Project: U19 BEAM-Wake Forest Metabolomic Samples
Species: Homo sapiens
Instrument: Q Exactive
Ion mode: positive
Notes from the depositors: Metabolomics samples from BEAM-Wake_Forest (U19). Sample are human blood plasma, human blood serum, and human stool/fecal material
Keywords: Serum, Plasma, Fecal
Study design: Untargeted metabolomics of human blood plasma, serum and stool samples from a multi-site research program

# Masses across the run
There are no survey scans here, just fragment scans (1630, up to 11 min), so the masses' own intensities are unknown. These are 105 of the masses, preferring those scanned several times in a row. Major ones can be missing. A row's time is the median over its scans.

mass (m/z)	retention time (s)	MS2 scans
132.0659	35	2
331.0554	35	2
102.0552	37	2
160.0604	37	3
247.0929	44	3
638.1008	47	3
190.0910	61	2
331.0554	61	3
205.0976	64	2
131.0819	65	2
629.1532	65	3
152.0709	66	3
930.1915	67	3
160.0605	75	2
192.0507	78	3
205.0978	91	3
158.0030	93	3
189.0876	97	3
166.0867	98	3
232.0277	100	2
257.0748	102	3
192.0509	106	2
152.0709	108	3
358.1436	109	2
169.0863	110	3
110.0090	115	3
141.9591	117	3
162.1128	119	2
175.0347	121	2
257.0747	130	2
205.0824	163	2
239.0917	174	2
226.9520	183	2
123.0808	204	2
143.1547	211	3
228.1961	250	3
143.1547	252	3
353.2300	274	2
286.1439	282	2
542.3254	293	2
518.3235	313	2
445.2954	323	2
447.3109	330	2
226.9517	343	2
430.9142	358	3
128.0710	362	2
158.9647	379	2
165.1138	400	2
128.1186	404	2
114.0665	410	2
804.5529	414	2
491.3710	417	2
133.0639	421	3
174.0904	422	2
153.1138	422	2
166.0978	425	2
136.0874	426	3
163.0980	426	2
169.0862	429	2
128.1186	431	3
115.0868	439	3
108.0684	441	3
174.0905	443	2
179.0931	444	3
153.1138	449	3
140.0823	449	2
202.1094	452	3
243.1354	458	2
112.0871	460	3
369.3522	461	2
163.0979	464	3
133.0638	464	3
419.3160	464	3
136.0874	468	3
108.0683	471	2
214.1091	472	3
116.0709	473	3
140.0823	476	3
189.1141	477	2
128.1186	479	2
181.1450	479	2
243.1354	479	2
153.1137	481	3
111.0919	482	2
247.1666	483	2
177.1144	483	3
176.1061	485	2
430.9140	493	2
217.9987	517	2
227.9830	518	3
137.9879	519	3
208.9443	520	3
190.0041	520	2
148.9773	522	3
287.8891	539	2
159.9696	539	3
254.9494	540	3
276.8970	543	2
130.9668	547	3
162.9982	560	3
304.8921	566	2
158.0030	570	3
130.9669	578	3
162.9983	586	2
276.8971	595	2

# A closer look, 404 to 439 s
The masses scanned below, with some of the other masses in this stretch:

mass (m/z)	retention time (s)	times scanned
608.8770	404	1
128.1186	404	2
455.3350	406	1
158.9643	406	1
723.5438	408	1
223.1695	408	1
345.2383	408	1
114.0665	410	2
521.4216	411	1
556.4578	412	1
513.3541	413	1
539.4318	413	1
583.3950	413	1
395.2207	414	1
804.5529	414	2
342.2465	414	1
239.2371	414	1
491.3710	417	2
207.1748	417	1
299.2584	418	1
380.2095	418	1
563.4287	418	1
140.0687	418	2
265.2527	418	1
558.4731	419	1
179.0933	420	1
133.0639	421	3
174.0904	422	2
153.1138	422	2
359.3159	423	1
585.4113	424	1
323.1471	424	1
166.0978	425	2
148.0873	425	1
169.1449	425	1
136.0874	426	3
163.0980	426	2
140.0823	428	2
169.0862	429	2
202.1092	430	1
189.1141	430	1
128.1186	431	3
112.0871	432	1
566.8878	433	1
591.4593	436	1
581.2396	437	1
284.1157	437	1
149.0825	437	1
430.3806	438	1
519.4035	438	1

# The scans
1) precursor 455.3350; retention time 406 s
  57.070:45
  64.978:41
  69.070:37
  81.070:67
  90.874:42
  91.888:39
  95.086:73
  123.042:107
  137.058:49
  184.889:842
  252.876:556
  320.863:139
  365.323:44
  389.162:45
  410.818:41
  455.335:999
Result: Best ion formula, uncertain: C24H48NaO6+. This scan alone may not settle the call. Much of the strong signal is not assigned to this ion.

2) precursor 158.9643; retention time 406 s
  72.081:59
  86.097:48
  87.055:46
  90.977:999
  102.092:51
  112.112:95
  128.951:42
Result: Reads as salt cluster ion. This scan alone may not settle the call.

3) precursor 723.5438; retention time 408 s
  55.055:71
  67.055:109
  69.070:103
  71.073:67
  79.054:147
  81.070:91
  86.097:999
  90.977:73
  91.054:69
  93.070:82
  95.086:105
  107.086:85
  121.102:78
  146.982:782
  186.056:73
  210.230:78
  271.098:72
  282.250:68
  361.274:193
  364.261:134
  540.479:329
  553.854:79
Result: Likely the lipid SM 34:2;O2 (C39H77N2O6P, [M+Na]+).
Fragment ions:
  540.479 C36H62NO2+
  186.056 C11H8NO2+
  146.982 C2H5NaO4P+
  121.102 C9H13+
  107.086 C8H11+
  95.086 C7H11+
  93.070 C7H9+
  91.054 C7H7+
  86.097 C5H12N+
  81.070 C6H9+
  79.054 C6H7+
  69.070 C5H9+
  67.055 C5H7+
  55.055 C4H7+

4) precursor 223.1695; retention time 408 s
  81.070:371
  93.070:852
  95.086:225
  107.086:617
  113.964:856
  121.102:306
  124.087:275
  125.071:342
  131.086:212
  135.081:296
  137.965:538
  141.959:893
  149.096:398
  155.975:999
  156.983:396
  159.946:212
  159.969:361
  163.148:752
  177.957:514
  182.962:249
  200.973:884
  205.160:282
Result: Best ion formula, uncertain: C14H23O2+. Much of the strong signal is not assigned to this ion.

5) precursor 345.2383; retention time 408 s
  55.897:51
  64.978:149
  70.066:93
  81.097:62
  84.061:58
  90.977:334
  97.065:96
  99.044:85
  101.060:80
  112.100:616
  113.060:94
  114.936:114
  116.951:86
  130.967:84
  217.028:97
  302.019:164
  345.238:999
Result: Fragments with one fitting formula: 113.060 C6H9O2+, 101.060 C5H9O2+, 99.044 C5H7O2+, 97.065 C6H9O+, 70.066 C4H8N+. No formula scored well. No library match.

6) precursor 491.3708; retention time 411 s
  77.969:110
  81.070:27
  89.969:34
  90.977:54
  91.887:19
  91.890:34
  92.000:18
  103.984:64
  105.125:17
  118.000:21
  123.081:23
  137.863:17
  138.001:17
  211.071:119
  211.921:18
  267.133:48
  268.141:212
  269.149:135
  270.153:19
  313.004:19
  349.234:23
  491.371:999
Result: Fragments with one fitting formula: 123.081 C8H11O+, 81.070 C6H9+. No formula scored well. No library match.

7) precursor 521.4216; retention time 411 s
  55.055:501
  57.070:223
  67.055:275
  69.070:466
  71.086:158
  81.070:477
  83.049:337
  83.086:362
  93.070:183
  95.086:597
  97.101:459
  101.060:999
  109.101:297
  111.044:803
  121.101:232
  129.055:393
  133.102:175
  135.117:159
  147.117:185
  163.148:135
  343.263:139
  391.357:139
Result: Tentative formulas, best first: C32H57O5+, score 0.78. The first would be C32H56O5 as [M+H]+. If C32H57O5+: fragments: 391.357 C26H47O2+, 163.148 C12H19+, 147.117 C11H15+, 135.117 C10H15+, 133.102 C10H13+, 129.055 C6H9O3+, 121.101 C9H13+, 111.044 C6H7O2+, 109.101 C8H13+, 101.060 C5H9O2+, 97.101 C7H13+, 95.086 C7H11+, 93.070 C7H9+, 83.086 C6H11+, 83.049 C5H7O+, 81.070 C6H9+, 71.086 C5H11+, 69.070 C5H9+, 67.055 C5H7+, 57.070 C4H9+, 55.055 C4H7+. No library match.

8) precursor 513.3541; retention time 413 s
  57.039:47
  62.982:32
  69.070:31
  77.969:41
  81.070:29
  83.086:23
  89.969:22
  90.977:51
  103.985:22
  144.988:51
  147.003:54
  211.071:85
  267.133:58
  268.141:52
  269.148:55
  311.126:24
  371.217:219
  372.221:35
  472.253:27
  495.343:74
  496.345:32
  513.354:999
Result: Best ion formula, uncertain: C27H49N2O7+. This scan alone may not settle the call.

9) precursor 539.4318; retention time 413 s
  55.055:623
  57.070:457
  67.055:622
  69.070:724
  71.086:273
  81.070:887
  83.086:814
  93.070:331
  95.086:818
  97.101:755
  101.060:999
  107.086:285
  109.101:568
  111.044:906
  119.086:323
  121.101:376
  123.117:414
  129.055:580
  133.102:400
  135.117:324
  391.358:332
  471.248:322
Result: Best ion formula, uncertain: C32H59O6+. Another ion of the same compound would help confirm this.
Fragment ions:
  391.358 C26H47O2+
  135.117 C10H15+
  133.102 C10H13+
  129.055 C6H9O3+
  123.117 C9H15+
  121.101 C9H13+
  119.086 C9H11+
  111.044 C6H7O2+
  109.101 C8H13+
  107.086 C8H11+
  101.060 C5H9O2+
  97.101 C7H13+
  95.086 C7H11+
  93.070 C7H9+
  83.086 C6H11+
  81.070 C6H9+
  71.086 C5H11+
  69.070 C5H9+
  67.055 C5H7+
  57.070 C4H9+
  55.055 C4H7+

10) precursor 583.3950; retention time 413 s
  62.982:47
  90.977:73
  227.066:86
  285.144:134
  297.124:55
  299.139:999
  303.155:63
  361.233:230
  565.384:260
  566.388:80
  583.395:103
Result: Mass differences fit H2O to 565.384. No formula scored well. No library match.

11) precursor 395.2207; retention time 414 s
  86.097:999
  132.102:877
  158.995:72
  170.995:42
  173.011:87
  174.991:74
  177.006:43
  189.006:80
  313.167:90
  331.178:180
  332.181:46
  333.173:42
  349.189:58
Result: Fragments with one fitting formula: 132.102 C6H14NO2+, 86.097 C5H12N+. No formula scored well. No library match.

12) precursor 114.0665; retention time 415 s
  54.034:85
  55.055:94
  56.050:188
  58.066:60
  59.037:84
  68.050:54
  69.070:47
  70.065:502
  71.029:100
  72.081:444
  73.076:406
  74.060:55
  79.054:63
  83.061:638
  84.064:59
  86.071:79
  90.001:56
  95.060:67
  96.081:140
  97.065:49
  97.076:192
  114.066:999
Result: Best ion formula, uncertain: C4H8N3O+. This spectrum alone may not be enough to confirm it.

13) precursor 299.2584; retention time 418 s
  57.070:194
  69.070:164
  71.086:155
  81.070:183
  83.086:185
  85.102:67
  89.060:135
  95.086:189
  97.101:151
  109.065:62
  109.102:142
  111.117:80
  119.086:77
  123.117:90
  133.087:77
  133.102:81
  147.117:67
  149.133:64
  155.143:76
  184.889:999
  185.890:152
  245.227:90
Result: Ion formula C18H35O3+; adduct and structure open.
Fragment ions:
  245.227 C18H29+
  155.143 C10H19O+
  149.133 C11H17+
  147.117 C11H15+
  133.102 C10H13+
  123.117 C9H15+
  119.086 C9H11+
  111.117 C8H15+
  109.102 C8H13+
  109.065 C7H9O+
  97.101 C7H13+
  95.086 C7H11+
  85.102 C6H13+
  83.086 C6H11+
  81.070 C6H9+
  71.086 C5H11+
  69.070 C5H9+
  57.070 C4H9+

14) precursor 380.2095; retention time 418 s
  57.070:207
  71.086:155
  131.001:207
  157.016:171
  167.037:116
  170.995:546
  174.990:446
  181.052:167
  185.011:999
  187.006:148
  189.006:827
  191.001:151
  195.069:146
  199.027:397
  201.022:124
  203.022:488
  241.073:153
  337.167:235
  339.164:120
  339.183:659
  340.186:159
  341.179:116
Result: Reads as metal adduct ion.

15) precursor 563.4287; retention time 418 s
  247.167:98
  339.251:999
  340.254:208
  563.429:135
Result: Best ion formula, uncertain: C32H60NaO6+.
Fragment ions:
  563.429 C32H60NaO6+ (precursor)
  339.251 C18H36NaO4+
  247.167 C14H24NaO2+

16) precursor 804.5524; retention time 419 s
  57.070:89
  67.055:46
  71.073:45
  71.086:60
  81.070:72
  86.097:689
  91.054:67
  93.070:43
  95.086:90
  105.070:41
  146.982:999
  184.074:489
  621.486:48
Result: Ion C44H80NNaO8P+, likely [M+Na]+ of C44H80NO8P; structure open. Likely class: Glycerophospholipids.
Fragment ions:
  146.982 C2H5NaO4P+
  105.070 C8H9+
  95.086 C7H11+
  93.070 C7H9+
  91.054 C7H7+
  86.097 C5H12N+
  81.070 C6H9+
  71.086 C5H11+
  67.055 C5H7+
  57.070 C4H9+

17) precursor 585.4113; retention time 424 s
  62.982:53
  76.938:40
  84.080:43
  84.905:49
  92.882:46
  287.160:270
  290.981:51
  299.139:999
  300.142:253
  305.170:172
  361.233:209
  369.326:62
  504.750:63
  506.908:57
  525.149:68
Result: Best ion formula, uncertain: C31H57N2O8+. This scan alone may not settle the call.
Fragment ions:
  361.233 C17H33N2O6+
  299.139 C17H19N2O3+
  287.160 C13H23N2O5+

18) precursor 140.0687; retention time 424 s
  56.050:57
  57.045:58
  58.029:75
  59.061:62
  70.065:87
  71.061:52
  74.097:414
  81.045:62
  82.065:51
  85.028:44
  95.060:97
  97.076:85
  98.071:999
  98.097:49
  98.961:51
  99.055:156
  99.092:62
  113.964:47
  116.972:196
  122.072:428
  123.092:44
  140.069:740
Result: Fragments with one fitting formula: 99.055 C4H7N2O+, 98.071 C4H8N3+, 95.060 C5H7N2+, 81.045 C4H5N2+, 71.061 C3H7N2+, 70.065 C4H8N+, 59.061 C2H7N2+, 58.029 C2H4NO+, 56.050 C3H6N+. No formula scored well. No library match.

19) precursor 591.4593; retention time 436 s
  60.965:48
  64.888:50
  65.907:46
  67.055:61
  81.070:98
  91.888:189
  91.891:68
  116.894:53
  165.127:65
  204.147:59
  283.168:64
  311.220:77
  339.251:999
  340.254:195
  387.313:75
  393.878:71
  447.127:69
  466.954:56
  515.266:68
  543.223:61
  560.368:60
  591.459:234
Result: Fragments with one fitting formula: 81.070 C6H9+, 67.055 C5H7+. No formula scored well. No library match.

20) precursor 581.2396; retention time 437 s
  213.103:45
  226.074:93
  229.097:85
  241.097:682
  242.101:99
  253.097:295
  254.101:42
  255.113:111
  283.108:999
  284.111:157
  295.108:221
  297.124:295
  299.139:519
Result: No formula scored well. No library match.

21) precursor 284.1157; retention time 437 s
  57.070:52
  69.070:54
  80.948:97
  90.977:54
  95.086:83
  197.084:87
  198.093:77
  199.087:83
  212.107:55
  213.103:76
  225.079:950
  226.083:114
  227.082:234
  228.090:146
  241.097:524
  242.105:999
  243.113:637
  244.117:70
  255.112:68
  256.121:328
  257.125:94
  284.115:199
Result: Best ion formula, uncertain: C14H14N5O2+. This scan alone may not settle the call.

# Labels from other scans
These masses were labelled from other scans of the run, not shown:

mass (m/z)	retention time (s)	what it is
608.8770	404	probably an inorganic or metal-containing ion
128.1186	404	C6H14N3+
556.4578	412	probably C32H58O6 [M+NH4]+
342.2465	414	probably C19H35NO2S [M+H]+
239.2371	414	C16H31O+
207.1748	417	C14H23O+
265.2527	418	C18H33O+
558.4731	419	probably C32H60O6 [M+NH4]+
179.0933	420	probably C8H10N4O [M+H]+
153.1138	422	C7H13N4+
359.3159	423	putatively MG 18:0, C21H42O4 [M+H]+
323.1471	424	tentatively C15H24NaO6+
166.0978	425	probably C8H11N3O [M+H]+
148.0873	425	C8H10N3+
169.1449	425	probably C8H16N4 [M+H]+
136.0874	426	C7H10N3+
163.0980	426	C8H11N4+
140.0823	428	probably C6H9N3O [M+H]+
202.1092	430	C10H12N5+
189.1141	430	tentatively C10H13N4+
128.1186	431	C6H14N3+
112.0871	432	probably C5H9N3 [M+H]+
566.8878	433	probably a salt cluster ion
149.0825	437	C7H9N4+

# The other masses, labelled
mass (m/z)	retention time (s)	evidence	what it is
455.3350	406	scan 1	tentatively C24H48NaO6+ (the spectrum may be mixed)
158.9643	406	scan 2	probably a salt cluster ion
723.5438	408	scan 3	likely SM 34:2;O2, C39H77N2O6P [M+Na]+
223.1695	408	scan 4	tentatively C14H23O2+ (the spectrum may be mixed)
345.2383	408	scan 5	unassigned
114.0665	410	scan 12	tentatively C4H8N3O+
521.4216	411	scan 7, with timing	probably [M+H-H2O]+ of the molecule that gives 556.4578 (C32H58O6)
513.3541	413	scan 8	tentatively C27H49N2O7+
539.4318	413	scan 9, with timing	probably [M+H]+ of the molecule that gives 556.4578 (C32H58O6)
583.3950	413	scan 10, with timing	probably [M+2Na-H]+ of the molecule that gives 556.4578 (C32H58O6)
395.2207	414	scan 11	unassigned
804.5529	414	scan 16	probably C44H80NO8P [M+Na]+
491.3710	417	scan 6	unassigned
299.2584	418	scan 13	C18H35O3+
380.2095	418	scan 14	probably a metal adduct ion
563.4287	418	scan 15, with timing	probably [M+Na]+ of the molecule that gives 558.4731 (C32H60O6)
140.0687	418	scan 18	unassigned
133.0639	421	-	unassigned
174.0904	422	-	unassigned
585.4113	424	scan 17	tentatively C31H57N2O8+
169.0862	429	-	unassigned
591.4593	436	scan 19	unassigned
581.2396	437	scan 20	unassigned
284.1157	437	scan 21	tentatively C14H14N5O2+
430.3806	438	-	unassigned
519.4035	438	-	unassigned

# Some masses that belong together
- At 412 s, 4 masses probably come from one molecule, C32H58O6: 556.4578 [M+NH4]+, 539.4318 [M+H]+, 521.4216 [M+H-H2O]+ and 583.3950 [M+2Na-H]+.
- At 419 s, 2 masses probably come from one molecule, C32H60O6: 558.4731 [M+NH4]+ and 563.4287 [M+Na]+.